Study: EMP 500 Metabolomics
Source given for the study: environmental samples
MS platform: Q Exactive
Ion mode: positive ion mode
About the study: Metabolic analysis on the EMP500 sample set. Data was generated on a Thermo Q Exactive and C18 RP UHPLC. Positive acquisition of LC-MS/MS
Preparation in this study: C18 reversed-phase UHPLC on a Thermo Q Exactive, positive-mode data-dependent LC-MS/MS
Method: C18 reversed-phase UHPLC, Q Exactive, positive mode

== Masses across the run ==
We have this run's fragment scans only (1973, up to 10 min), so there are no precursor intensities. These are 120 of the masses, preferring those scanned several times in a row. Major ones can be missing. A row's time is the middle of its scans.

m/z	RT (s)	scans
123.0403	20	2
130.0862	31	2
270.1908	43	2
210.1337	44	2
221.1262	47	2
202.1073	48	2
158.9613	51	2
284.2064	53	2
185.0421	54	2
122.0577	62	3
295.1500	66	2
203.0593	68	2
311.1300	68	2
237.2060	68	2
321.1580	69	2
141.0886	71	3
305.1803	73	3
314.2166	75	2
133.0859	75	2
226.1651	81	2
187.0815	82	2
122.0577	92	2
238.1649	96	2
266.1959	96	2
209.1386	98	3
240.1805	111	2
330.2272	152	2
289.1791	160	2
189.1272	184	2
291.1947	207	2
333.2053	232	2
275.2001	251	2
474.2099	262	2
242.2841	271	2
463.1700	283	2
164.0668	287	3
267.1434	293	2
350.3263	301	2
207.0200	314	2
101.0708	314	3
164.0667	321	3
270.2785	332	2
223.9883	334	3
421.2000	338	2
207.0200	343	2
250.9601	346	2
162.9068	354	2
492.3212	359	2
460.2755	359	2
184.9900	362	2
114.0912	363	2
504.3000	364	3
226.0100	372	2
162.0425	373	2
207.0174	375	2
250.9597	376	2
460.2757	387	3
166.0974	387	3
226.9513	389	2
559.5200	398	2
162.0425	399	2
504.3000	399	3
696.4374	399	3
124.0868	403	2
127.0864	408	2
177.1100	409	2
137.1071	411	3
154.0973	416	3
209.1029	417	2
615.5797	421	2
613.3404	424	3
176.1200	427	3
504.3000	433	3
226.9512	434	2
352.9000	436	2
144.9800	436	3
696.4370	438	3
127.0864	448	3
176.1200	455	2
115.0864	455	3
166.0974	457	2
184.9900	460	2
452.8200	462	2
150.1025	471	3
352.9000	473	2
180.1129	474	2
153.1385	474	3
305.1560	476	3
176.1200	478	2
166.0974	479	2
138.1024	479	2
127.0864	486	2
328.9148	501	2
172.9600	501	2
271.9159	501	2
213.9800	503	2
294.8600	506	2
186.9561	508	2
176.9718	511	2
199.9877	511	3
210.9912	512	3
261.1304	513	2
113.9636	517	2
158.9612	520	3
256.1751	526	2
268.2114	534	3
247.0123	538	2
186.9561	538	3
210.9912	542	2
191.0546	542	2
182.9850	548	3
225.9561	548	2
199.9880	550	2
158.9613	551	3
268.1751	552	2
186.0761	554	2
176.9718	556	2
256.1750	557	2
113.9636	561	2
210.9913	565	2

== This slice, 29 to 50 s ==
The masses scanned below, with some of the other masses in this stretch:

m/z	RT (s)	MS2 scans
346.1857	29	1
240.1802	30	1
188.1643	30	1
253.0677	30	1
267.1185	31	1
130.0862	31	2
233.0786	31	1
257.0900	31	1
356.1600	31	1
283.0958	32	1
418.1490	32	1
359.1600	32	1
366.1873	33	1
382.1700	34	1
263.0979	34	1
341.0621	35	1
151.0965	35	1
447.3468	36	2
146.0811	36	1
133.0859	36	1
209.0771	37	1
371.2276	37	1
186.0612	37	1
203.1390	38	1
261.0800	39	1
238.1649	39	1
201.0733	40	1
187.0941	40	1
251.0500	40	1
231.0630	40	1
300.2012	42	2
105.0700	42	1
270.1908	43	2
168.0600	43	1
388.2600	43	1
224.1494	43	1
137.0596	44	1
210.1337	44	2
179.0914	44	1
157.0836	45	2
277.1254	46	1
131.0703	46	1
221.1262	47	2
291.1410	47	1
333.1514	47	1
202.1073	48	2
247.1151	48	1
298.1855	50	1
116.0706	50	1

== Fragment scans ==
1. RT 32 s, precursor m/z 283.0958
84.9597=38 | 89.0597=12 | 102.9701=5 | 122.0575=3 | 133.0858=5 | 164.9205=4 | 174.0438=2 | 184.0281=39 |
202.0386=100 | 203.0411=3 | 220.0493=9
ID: Probably not a sample metabolite as such: calcium adduct ion, CaC11H19N2O4+. Estimated probability 0.77.

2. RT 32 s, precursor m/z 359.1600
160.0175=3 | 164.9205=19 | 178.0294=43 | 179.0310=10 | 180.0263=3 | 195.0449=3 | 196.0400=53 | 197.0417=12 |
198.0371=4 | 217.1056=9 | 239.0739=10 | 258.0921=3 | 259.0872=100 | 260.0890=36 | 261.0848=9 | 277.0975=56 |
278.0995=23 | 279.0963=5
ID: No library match. Formula candidates: C19H23N2O5+, score 0.55. Top candidate: [M+H]+ of C19H22N2O5. Assuming C19H23N2O5+: fragment formulas: 279.0963 C13H15N2O5+, 277.0975 C17H13N2O2+, 259.0872 C17H11N2O+.

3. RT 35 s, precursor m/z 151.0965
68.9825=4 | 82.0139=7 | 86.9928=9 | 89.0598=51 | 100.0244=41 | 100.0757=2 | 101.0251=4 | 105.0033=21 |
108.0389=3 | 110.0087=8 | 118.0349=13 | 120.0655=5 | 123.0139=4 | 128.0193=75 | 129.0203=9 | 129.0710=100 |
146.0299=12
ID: Ion formula C6H15O4+; adduct and structure open. Much of the strong signal is not assigned to this ion.

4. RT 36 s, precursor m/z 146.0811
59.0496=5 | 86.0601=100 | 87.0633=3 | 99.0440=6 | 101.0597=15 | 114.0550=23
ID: C6H12NO3+; most likely C6H11NO3 as [M+H]+. No structure assigned. Estimated probability 0.97.
Assigned peaks:
  59.0496 C3H7O+ loss of C3H5NO2
  86.0601 C4H8NO+ loss of C2H4O2
  99.0440 C5H7O2+ loss of CH5NO
  101.0597 C5H9O2+ loss of CH3NO
  114.0550 C5H8NO2+ loss of CH4O

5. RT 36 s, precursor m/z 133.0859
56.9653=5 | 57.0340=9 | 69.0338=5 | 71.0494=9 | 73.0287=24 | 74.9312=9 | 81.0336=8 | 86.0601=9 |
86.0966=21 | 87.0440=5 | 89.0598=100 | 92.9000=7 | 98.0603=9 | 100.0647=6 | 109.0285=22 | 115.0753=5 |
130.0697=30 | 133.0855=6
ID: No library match. No formula scored well. Small ions: 89.0598 C4H9O2+, 86.0601 C4H8NO+, 73.0287 C3H5O2+, 71.0494 C4H7O+, 57.0340 C3H5O+. Commonly read as 89.0598 (polyethylene glycol unit), though other structures fit.

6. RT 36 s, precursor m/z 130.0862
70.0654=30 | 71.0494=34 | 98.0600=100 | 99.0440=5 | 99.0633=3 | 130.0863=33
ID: Ion formula C6H12NO2+; adduct and structure open. Estimated probability 1.00.
Assigned peaks:
  70.0654 C4H8N+ loss of C2H4O2
  71.0494 C4H7O+ loss of C2H5NO
  98.0600 C5H8NO+ loss of CH4O
  99.0440 C5H7O2+ loss of CH5N
  130.0863 C6H12NO2+ precursor

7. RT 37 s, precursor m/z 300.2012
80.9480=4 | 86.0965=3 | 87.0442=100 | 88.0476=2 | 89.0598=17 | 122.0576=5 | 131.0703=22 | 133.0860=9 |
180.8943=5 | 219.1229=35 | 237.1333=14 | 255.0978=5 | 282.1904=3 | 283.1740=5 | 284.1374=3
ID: Tentatively Hexaethylene glycol, OCCOCCOCCOCCOCCOCCO (C12H26O7, [M+NH4]+). Estimated probability 0.59.
Assigned peaks:
  87.0442 C4H7O2+
  89.0598 C4H9O2+
  131.0703 C6H11O3+
  219.1229 C10H19O5+
  237.1333 C10H21O6+
  283.1740 C12H27O7+ loss of NH3
Candidates for C12H26O7 [M+NH4]+, with the chance of each:
  Hexaethylene glycol, OCCOCCOCCOCCOCCOCCO 0.59
  not listed 0.41

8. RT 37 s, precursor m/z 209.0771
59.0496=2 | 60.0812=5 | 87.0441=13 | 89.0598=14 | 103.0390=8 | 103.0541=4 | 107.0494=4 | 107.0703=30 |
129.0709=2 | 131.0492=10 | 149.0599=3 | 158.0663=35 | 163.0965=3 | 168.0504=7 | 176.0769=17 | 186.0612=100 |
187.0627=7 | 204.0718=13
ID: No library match. No formula scored well. Small ions: 107.0703 C4H11O3+, 103.0390 C4H7O3+, 89.0598 C4H9O2+, 87.0441 C4H7O2+.

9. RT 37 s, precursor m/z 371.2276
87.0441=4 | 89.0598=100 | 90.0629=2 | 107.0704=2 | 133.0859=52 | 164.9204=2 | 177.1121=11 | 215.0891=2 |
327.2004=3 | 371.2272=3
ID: Likely Octaethylene glycol, OCCOCCOCCOCCOCCOCCOCCOCCO (C16H34O9, [M+H]+). Estimated probability 0.73.
Assigned peaks:
  89.0598 C4H9O2+
  177.1121 C8H17O4+
  371.2272 C16H35O9+ precursor
Candidates for C16H34O9 [M+H]+, with the chance of each:
  Octaethylene glycol, OCCOCCOCCOCCOCCOCCOCCOCCO 0.73
  not listed 0.27

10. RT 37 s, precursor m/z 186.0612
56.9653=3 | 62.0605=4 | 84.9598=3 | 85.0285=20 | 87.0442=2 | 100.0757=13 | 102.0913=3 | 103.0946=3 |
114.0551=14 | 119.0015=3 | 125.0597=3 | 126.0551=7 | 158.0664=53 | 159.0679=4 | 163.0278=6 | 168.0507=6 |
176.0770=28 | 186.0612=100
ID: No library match. No formula scored well. Precursor loses H2O to 168.0507, CO to 158.0664.

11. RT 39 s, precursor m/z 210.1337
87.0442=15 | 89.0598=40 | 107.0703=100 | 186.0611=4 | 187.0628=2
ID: C8H20NO5+; most likely C8H16O5 as [M+NH4]+. No structure assigned. Estimated probability 0.94.
Assigned peaks:
  87.0442 C4H7O2+
  89.0598 C4H9O2+
  107.0703 C4H11O3+

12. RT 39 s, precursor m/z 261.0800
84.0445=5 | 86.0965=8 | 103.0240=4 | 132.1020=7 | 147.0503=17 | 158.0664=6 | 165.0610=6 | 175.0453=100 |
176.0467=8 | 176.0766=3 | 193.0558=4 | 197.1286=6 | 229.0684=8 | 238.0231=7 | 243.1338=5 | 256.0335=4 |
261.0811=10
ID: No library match. Formula candidates: C12H13N4OS+, score 0.12.

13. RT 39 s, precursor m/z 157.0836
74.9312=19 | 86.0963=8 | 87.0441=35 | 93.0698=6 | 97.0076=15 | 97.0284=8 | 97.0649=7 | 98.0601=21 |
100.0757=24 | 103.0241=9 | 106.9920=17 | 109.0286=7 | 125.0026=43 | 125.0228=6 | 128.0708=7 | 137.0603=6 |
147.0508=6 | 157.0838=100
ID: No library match. No formula scored well. Small ions: 128.0708 C6H10NO2+, 100.0757 C5H10NO+, 98.0601 C5H8NO+, 97.0284 C5H5O2+, 87.0441 C4H7O2+.

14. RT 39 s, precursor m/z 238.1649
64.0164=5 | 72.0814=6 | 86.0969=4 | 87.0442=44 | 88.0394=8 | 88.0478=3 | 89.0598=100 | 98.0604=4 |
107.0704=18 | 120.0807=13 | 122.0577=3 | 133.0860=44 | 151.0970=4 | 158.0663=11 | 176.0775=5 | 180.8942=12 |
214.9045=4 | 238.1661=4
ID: Ion formula C10H24NO5+; adduct and structure open. A better scan would help confirm this. Estimated probability 0.97.
Assigned peaks:
  87.0442 C4H7O2+
  89.0598 C4H9O2+
  107.0704 C4H11O3+
  151.0970 C6H15O4+ loss of C4H9NO
  238.1661 C10H24NO5+ precursor
Candidates, with the chance of each:
  15-Crown-5, C1COCCOCCOCCOCCO1 as [M+NH4]+ 0.17
  2-[2-[2-(2-ethenoxyethoxy)ethoxy]ethoxy]ethanol, C=COCCOCCOCCOCCO as [M+NH4]+ 0.16
  2-[2-[2-[2-(2-aminoethoxy)ethoxy]ethoxy]ethoxy]ethanol, NCCOCCOCCOCCOCCO as [M+H]+ 0.09
  not listed 0.58

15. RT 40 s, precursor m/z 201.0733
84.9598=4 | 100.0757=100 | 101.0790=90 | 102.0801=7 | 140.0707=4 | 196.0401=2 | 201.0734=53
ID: Best ion formula, uncertain: C7H14NaO5+. This ion alone may not settle the call. Much of the strong signal is not assigned to this ion.

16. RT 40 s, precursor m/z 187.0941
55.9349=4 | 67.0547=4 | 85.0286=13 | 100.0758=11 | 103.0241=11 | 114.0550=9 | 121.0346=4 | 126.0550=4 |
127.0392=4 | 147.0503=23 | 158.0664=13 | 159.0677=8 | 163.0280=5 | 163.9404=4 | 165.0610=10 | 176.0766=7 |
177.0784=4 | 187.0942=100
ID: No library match. No formula scored well. Small ions: 127.0392 C6H7O3+, 114.0550 C5H8NO2+.

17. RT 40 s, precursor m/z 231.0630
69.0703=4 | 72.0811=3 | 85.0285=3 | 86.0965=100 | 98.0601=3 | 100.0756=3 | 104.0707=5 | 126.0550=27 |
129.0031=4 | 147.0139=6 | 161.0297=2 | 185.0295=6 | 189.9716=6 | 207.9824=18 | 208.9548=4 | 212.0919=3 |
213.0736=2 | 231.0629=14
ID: Elutes with scan 11, and together they fit one molecule, C8H16O5, as [M+NH4]+ there and [M+K]+ here. Without that clue: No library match. No formula scored well. Small ions: 126.0550 C6H8NO2+, 104.0707 C4H10NO2+, 86.0965 C5H12N+. Commonly read as 86.0965 (leucine or isoleucine immonium), though other structures fit.

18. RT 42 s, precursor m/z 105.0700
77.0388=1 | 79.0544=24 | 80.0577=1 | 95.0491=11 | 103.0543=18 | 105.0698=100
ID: Ion formula C8H9+; adduct and structure open.

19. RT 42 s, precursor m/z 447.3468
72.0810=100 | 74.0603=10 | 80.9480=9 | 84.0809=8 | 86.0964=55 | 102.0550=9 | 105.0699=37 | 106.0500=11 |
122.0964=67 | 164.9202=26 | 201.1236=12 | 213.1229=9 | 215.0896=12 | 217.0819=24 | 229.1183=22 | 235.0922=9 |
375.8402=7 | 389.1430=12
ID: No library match. No formula scored well. Small ions: 122.0964 C8H12N+, 106.0500 C3H8NO3+, 105.0699 C8H9+, 102.0550 C4H8NO2+, 86.0964 C5H12N+, 84.0809 C5H10N+, 74.0603 C3H8NO+, 72.0810 C4H10N+. Commonly read as 86.0964 (leucine or isoleucine immonium), though other structures fit.

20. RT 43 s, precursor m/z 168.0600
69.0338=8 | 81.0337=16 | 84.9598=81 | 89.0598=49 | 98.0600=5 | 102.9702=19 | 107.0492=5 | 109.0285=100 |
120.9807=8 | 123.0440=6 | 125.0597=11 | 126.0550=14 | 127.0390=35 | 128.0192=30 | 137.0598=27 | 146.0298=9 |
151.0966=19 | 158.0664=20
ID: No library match. No formula scored well. Small ions: 107.0492 C7H7O+.

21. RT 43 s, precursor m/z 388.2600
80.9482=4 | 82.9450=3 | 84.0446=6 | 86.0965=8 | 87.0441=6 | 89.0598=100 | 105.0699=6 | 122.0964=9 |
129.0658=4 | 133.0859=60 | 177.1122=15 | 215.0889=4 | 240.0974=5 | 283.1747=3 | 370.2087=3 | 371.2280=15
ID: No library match. Formula candidates: C20H39NO4P+, score 0.17. Small ions: 122.0964 C8H12N+, 105.0699 C8H9+, 89.0598 C4H9O2+, 87.0441 C4H7O2+, 86.0965 C5H12N+, 84.0446 C4H6NO+. Commonly read as 89.0598 (polyethylene glycol unit), though other structures fit.

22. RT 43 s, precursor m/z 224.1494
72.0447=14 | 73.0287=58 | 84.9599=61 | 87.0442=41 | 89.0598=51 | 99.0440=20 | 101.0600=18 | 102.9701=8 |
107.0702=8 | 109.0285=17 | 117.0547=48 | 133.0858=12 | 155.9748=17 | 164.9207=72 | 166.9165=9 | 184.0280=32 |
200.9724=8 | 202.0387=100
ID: Ion formula C9H22NO5+; adduct and structure open. A better scan would help confirm this.

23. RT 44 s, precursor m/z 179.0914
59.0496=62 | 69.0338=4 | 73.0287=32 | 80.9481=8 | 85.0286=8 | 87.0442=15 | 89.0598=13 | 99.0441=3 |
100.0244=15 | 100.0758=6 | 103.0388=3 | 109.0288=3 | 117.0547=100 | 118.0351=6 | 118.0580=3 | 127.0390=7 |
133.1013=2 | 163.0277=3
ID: C7H15O5+; most likely C7H14O5 as [M+H]+. No structure assigned. Estimated probability 0.94.
Assigned peaks:
  59.0496 C3H7O+
  73.0287 C3H5O2+
  85.0286 C4H5O2+
  87.0442 C4H7O2+ loss of C3H8O3
  89.0598 C4H9O2+ loss of C3H6O3
  117.0547 C5H9O3+ loss of C2H6O2
  127.0390 C6H7O3+
Candidates for C7H14O5 [M+H]+, with the chance of each:
  2-(2-hydroxyethoxy)ethyl 2-methoxyacetate, COCC(=O)OCCOCCO 0.07
  methyl 2-[2-(2-hydroxyethoxy)ethoxy]acetate, COC(=O)COCCOCCO 0.06
  not listed 0.87

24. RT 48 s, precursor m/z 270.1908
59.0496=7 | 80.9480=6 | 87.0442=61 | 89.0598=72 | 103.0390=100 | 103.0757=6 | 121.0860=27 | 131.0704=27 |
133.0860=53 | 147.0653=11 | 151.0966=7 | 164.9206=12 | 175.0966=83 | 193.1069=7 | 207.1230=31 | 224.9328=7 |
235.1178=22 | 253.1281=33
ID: C11H28NO6+; most likely C11H24O6 as [M+NH4]+. No structure assigned. Estimated probability 0.78.
Assigned peaks:
  59.0496 C3H7O+
  87.0442 C4H7O2+
  89.0598 C4H9O2+
  103.0390 C4H7O3+
  103.0757 C5H11O2+
  121.0860 C5H13O3+
  131.0704 C6H11O3+
  147.0653 C6H11O4+
  151.0966 C6H15O4+
  175.0966 C8H15O4+
  193.1069 C8H17O5+
  207.1230 C9H19O5+

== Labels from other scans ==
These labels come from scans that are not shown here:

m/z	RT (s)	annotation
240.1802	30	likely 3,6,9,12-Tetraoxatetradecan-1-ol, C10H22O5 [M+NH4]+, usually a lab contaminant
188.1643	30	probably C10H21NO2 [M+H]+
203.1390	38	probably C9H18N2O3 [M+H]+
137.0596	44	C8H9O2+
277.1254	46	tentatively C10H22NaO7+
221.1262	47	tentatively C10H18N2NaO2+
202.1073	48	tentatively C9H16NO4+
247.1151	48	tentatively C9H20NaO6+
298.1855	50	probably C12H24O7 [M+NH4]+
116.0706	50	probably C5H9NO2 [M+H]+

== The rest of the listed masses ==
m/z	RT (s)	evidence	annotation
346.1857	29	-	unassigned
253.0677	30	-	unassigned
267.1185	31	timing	probably [M+2Na-H]+ of the molecule that gives 240.1802 (likely 3,6,9,12-Tetraoxatetradecan-1-ol), usually a lab contaminant
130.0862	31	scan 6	C6H12NO2+
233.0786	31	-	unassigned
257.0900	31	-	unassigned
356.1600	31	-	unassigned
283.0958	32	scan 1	probably a calcium adduct ion
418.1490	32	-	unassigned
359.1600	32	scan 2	unassigned
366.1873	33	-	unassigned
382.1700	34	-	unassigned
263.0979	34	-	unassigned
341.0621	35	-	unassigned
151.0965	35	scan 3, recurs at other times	probably C6H15O4+ (the spectrum may be mixed) (perhaps background, or a peak's tail)
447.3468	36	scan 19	unassigned
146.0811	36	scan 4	probably C6H11NO3 [M+H]+
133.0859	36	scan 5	unassigned
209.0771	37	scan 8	unassigned
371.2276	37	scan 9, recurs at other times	likely Octaethylene glycol, C16H34O9 [M+H]+, usually a lab contaminant (perhaps background, or a peak's tail)
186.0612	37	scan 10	unassigned
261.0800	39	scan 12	unassigned
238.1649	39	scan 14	probably C10H24NO5+
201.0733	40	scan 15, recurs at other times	tentatively C7H14NaO5+ (the spectrum may be mixed) (perhaps background, or a peak's tail)
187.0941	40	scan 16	unassigned
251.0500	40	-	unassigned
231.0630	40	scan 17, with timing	probably [M+K]+ of the molecule that gives 210.1337 (C8H16O5)
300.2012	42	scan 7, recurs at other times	tentatively Hexaethylene glycol, C12H26O7 [M+NH4]+, usually a lab contaminant (perhaps background, or a peak's tail)
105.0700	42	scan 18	probably C8H9+
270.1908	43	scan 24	probably C11H24O6 [M+NH4]+
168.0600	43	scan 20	unassigned
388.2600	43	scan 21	unassigned
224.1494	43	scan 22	probably C9H22NO5+
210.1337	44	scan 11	probably C8H16O5 [M+NH4]+
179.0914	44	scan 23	probably C7H14O5 [M+H]+
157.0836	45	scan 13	unassigned
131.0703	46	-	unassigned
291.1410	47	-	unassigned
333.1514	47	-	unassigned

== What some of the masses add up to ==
- At 30 s, 2 masses probably come from one molecule, likely 3,6,9,12-Tetraoxatetradecan-1-ol (C10H22O5), usually a lab contaminant: 240.1802 [M+NH4]+ and 267.1185 [M+2Na-H]+.
- At 44 s, 2 masses probably come from one molecule, C8H16O5: 210.1337 [M+NH4]+ and 231.0630 [M+K]+.